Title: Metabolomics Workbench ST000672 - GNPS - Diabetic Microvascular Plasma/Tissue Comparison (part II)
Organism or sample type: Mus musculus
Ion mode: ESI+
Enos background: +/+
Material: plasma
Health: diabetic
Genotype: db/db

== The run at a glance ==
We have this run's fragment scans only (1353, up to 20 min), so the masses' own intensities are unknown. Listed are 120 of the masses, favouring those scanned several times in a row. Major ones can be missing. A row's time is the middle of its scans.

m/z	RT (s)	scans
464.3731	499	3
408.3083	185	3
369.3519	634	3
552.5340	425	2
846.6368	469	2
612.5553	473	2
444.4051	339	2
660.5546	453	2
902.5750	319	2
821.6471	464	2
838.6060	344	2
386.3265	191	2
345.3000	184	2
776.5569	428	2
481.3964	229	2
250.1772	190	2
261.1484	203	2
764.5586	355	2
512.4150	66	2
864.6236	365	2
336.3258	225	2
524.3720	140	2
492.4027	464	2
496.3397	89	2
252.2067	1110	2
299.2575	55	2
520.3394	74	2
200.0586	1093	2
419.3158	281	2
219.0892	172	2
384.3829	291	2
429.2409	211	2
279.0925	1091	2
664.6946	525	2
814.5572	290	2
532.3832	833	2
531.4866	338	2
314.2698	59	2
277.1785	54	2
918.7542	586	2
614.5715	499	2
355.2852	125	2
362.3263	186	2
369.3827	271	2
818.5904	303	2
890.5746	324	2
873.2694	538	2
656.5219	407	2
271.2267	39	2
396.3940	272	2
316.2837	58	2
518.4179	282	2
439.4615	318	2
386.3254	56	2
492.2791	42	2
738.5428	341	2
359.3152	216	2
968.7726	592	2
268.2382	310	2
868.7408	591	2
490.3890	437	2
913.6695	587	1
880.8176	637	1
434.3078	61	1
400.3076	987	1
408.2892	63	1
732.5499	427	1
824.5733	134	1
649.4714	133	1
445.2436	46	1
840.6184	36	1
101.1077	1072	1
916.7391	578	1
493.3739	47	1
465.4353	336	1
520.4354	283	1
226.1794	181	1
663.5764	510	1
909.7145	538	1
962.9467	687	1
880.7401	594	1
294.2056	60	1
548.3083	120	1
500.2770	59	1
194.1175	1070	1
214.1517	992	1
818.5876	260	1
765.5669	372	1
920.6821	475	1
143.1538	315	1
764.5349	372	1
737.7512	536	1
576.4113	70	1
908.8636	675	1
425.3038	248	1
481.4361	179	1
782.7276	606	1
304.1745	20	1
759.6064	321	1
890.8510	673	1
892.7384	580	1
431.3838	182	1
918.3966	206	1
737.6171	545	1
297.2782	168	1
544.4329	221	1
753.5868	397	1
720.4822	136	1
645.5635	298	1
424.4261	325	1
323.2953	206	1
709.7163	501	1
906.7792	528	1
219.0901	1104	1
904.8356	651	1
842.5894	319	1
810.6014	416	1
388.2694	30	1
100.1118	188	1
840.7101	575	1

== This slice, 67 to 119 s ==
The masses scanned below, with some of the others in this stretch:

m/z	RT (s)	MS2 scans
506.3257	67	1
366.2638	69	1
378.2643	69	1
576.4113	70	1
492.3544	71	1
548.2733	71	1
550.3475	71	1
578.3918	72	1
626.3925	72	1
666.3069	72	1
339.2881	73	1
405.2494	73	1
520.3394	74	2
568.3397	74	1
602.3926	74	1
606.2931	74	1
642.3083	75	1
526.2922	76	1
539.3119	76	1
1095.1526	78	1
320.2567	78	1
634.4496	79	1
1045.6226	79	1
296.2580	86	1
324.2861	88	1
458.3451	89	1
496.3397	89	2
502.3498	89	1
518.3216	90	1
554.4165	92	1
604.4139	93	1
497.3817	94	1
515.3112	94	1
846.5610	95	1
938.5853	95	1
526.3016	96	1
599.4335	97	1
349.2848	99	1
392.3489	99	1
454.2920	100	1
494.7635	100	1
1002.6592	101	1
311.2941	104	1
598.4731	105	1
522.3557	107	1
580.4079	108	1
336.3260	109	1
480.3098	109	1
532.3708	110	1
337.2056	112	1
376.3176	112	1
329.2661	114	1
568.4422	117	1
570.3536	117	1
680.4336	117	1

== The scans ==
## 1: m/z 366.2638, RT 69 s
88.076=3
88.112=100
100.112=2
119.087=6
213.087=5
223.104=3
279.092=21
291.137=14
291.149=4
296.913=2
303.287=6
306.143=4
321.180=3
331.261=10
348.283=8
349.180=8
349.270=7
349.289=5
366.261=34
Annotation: Tentative composition C21H36NO4+. A better scan would help confirm this.
Fragment ions: 88.112: C5H14N+; 119.087: C9H11+; 366.261: precursor

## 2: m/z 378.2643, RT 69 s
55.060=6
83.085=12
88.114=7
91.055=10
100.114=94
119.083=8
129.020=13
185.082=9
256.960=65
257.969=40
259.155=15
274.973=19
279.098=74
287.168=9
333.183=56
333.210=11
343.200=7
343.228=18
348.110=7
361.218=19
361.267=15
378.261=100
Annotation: Neutral losses: H2O + NH3 to 343.228. Low-mass fragments fit 129.020 C5H5O4+, 91.055 C7H7+, 83.085 C6H11+. No formula scored well. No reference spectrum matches.

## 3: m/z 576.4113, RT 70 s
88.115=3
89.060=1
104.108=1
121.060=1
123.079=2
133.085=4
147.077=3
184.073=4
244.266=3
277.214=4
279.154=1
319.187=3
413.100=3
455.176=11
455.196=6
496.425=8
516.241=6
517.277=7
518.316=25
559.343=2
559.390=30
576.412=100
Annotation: Composition C30H58NO9+; not identified further. A better scan would help confirm this.

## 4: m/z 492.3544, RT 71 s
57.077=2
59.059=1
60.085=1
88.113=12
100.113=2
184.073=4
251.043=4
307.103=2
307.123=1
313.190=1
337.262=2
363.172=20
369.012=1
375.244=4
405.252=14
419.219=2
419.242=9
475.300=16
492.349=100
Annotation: Low-mass fragments fit 100.113 C6H14N+, 88.113 C5H14N+. No formula scored well. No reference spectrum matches.

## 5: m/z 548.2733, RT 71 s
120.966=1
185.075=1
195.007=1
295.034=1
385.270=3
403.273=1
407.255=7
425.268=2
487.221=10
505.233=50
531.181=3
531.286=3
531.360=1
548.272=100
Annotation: A weak lead: LPE 22:6, C27H44NO7P, [M+Na]+.
Fragment ions: 487.221: C25H37NaO6P+ (C2H7NO lost); 505.233: C25H39NaO7P+ (C2H5N lost); 548.272: precursor

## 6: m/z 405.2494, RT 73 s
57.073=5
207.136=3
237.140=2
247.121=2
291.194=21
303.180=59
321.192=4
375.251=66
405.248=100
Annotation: Ranked ion formulas (unconfirmed): C21H33N4O4+, score 0.10. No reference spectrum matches.

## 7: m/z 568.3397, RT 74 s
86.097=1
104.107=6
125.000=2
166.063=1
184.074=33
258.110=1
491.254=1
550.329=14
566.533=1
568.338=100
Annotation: Fragments are those of a lysophosphatidylcholine. Mass fits LPC 22:6, C30H50NO7P, as [M+H]+.
Fragment ions: 86.097: C5H12N+; 104.107: C5H14NO+; 125.000: C2H6O4P+; 184.074: C5H15NO4P+; 550.329: C30H49NO6P+ (H2O lost); 568.338: precursor

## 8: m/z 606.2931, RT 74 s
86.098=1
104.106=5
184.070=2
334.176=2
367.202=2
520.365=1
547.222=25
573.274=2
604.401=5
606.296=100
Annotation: Comes out with scan 7, and the two masses fit one molecule, C30H50NO7P, as [M+H]+ there and [M+K]+ here. A weak lead: LPC 22:6, C30H50NO7P, [M+K]+. This ion alone may not settle the call.
Fragment ions: 547.222: C27H41KO7P+ (C3H9N lost); 606.296: precursor

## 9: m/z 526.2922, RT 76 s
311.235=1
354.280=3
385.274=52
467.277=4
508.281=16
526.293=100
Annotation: Comes out with scan 5, and together they fit one molecule, C27H44NO7P, as [M+Na]+ there and [M+H]+ here. Lipid: LPE 22:6 (C27H44NO7P, [M+H]+).
Fragment ions: 385.274: C25H37O3+; 508.281: C27H43NO6P+ (H2O lost); 526.293: precursor

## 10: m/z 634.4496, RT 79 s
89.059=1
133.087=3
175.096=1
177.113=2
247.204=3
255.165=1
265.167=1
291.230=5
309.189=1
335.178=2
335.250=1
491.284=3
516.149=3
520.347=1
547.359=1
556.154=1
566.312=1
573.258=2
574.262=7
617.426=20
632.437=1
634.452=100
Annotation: Likely Nonoxynol-9, CCCCCCCCCc1ccc(OCCOCCOCCOCCOCCOCCOCCOCCOCCO)cc1 (C33H60O10, [M+NH4]+). Likely class: Phenol ethers.
Fragment ions: 89.059: C4H9O2+; 133.087: C6H13O3+; 175.096: C8H15O4+; 177.113: C8H17O4+; 491.284: C24H43O10+; 520.347: C26H50NO9+; 617.426: C33H61O10+ (NH3 lost); 634.452: precursor
Possible structures for C33H60O10 [M+NH4]+ (probability): Nonoxynol-9, CCCCCCCCCc1ccc(OCCOCCOCCOCCOCCOCCOCCOCCOCCO)cc1, p=0.82; CCC(C)CC(C)(CC)c1ccc(OCCOCCOCCOCCOCCOCCOCCOCCOCCO)cc1, p=0.04; something else, p=0.14

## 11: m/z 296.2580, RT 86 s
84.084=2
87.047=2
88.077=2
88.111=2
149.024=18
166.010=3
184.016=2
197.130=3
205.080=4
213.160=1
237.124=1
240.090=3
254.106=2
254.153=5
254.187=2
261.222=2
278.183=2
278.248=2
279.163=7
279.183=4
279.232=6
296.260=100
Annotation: Tentative composition C18H34NO2+.

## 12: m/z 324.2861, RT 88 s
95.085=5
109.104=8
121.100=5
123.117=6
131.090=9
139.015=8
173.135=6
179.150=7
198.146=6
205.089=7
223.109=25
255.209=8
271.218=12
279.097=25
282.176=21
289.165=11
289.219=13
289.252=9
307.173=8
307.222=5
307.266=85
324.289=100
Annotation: Low-mass fragments fit 123.117 C9H15+, 95.085 C7H11+. No formula scored well. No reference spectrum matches.

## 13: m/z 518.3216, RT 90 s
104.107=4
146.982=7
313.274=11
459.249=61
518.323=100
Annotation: A weak lead: LPC 16:0, C24H50NO7P, [M+Na]+.
Fragment ions: 104.107: C5H14NO+; 146.982: C2H5NaO4P+; 313.274: C19H37O3+; 459.249: C21H41NaO7P+ (C3H9N lost); 518.323: precursor

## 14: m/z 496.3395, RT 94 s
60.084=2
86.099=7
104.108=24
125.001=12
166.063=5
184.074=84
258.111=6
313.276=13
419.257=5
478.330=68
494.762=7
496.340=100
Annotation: Comes out with scan 13, and the two masses fit one molecule, C24H50NO7P, as [M+Na]+ there and [M+H]+ here. Lipid: LPC 16:0 (C24H50NO7P, [M+H]+).
Fragment ions: 125.001: C2H6O4P+; 166.063: C5H13NO3P+; 184.074: C5H15NO4P+; 258.111: C8H21NO6P+; 313.276: C19H37O3+; 419.257: C21H40O6P+; 478.330: C24H49NO6P+ (H2O lost); 496.340: precursor

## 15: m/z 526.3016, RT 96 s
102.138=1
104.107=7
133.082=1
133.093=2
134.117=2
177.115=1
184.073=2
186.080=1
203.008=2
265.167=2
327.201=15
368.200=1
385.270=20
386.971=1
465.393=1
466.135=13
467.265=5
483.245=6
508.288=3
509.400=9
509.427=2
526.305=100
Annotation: Low-mass fragments fit 134.117 C6H16NO2+, 104.107 C5H14NO+. No formula scored well. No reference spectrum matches.

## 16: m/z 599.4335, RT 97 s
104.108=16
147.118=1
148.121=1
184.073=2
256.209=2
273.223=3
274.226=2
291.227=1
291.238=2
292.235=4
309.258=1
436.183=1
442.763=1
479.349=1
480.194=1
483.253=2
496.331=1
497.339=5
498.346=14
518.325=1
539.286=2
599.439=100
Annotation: Low-mass fragments fit 147.118 C11H15+, 104.108 C5H14NO+. No formula scored well. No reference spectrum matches.

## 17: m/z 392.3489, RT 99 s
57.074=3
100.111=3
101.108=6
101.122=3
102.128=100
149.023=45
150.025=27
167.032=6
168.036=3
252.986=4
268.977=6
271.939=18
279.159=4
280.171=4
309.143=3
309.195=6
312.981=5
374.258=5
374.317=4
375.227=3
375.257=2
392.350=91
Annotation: Low-mass fragments fit 102.128 C6H16N+, 101.108 C5H13N2+. No formula scored well. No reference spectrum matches.

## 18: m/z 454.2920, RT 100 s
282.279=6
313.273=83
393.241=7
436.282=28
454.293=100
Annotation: Lipid: LPE 16:0 (C21H44NO7P, [M+H]+).
Fragment ions: 282.279: C18H36NO+; 313.273: C19H37O3+; 393.241: C19H38O6P+ (C2H7NO lost); 436.282: C21H43NO6P+ (H2O lost); 454.293: precursor

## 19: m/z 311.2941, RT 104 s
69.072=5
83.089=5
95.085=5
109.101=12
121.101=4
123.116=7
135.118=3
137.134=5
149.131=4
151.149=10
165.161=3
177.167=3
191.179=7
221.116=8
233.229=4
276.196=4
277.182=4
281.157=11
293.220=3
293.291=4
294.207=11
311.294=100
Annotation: Composition C20H39O2+; not identified further. A better scan would help confirm this.

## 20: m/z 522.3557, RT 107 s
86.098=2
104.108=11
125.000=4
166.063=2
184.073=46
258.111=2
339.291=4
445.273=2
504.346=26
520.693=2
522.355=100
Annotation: Level 3: LPC 18:1 | C26H52NO7P | [M+H]+. The chain is known only by its carbons and double bonds.
Fragment ions: 86.098: C5H12N+; 104.108: C5H14NO+; 125.000: C2H6O4P+; 184.073: C5H15NO4P+; 339.291: C21H39O3+; 504.346: C26H51NO6P+ (H2O lost); 522.355: precursor

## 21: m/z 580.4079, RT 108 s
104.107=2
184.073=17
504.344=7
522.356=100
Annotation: Tentative composition C28H59N3O7P+. A better scan would help confirm this.
Fragment ions: 504.344: C26H51NO6P+ (C2H8N2O lost); 522.356: C26H53NO7P+ (C2H6N2 lost)

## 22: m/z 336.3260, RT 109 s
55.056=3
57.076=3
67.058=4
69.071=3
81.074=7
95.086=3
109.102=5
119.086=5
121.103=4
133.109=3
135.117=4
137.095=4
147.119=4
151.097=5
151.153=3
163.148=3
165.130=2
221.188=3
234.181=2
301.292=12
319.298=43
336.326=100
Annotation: Tentative composition C22H42NO+. A better scan would help confirm this.

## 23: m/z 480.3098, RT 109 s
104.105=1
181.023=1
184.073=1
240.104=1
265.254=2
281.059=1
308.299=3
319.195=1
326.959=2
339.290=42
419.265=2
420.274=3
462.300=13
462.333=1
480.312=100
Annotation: [M+H]+ of LPE 18:1, C23H46NO7P (rule-based lipid annotation). Double-bond position and branching are not determined.
Fragment ions: 339.290: C21H39O3+; 462.300: C23H45NO6P+ (H2O lost); 480.312: precursor

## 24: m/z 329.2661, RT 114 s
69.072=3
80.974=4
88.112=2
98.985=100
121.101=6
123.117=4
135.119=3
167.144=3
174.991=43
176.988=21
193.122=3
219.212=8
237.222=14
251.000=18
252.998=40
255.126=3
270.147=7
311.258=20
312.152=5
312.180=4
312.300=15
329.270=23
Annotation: Tentative composition C19H37O4+. A better scan would help confirm this. Much of the strong signal is not assigned to this ion.

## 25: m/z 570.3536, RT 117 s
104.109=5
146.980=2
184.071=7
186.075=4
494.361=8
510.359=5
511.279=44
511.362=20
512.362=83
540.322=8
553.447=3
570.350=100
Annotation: A weak lead: LPC 20:2, C28H54NO7P, [M+Na]+.
Fragment ions: 494.361: C25H53NO6P+ (C3HNaO lost); 510.359: C25H53NO7P+ (C3HNa lost); 511.279: C25H45NaO7P+ (C3H9N lost); 570.350: precursor

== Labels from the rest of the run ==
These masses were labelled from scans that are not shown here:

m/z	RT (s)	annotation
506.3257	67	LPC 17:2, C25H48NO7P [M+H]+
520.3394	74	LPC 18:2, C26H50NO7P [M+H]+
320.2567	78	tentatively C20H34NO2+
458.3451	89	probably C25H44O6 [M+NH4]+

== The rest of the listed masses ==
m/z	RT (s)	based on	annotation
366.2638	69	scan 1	tentatively C21H36NO4+
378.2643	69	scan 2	unassigned
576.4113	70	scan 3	probably C30H58NO9+
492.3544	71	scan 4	unassigned
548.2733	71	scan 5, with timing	probably [M+Na]+ of the molecule that gives 526.2922 (LPE 22:6)
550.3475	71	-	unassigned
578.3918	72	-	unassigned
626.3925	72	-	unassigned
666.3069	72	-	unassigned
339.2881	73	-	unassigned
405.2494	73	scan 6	unassigned
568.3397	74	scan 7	LPC 22:6, C30H50NO7P [M+H]+
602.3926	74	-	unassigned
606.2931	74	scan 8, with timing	probably [M+K]+ of the molecule that gives 568.3397 (LPC 22:6)
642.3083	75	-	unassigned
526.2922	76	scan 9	LPE 22:6, C27H44NO7P [M+H]+
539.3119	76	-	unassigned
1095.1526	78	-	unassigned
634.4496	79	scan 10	likely Nonoxynol-9, C33H60O10 [M+NH4]+, usually a lab contaminant
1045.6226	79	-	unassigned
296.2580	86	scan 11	tentatively C18H34NO2+
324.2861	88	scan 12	unassigned
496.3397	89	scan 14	LPC 16:0, C24H50NO7P [M+H]+
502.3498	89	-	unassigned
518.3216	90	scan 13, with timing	probably [M+Na]+ of the molecule that gives 496.3397 (LPC 16:0)
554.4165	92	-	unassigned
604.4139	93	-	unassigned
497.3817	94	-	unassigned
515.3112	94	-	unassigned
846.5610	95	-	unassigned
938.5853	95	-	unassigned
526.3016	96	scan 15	unassigned
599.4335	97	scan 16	unassigned
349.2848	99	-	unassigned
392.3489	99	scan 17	unassigned
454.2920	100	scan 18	LPE 16:0, C21H44NO7P [M+H]+
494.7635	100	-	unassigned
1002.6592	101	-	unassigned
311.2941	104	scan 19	probably C20H39O2+
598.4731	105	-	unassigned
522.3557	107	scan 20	LPC 18:1, C26H52NO7P [M+H]+
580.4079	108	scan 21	tentatively C28H59N3O7P+
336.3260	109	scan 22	tentatively C22H42NO+
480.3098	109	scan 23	LPE 18:1, C23H46NO7P [M+H]+
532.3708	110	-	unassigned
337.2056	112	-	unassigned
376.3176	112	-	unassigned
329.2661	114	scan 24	tentatively C19H37O4+ (the spectrum may be mixed)
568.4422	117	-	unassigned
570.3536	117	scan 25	tentatively LPC 20:2, C28H54NO7P [M+Na]+
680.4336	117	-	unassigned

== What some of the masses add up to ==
- At 74 s, 2 masses probably come from one molecule, LPC 22:6 (C30H50NO7P): 568.3397 [M+H]+ and 606.2931 [M+K]+.
- At 76 s, 2 masses probably come from one molecule, LPE 22:6 (C27H44NO7P): 526.2922 [M+H]+ and 548.2733 [M+Na]+.
- At 89 s, 2 masses probably come from one molecule, LPC 16:0 (C24H50NO7P): 496.3397 [M+H]+ and 518.3216 [M+Na]+.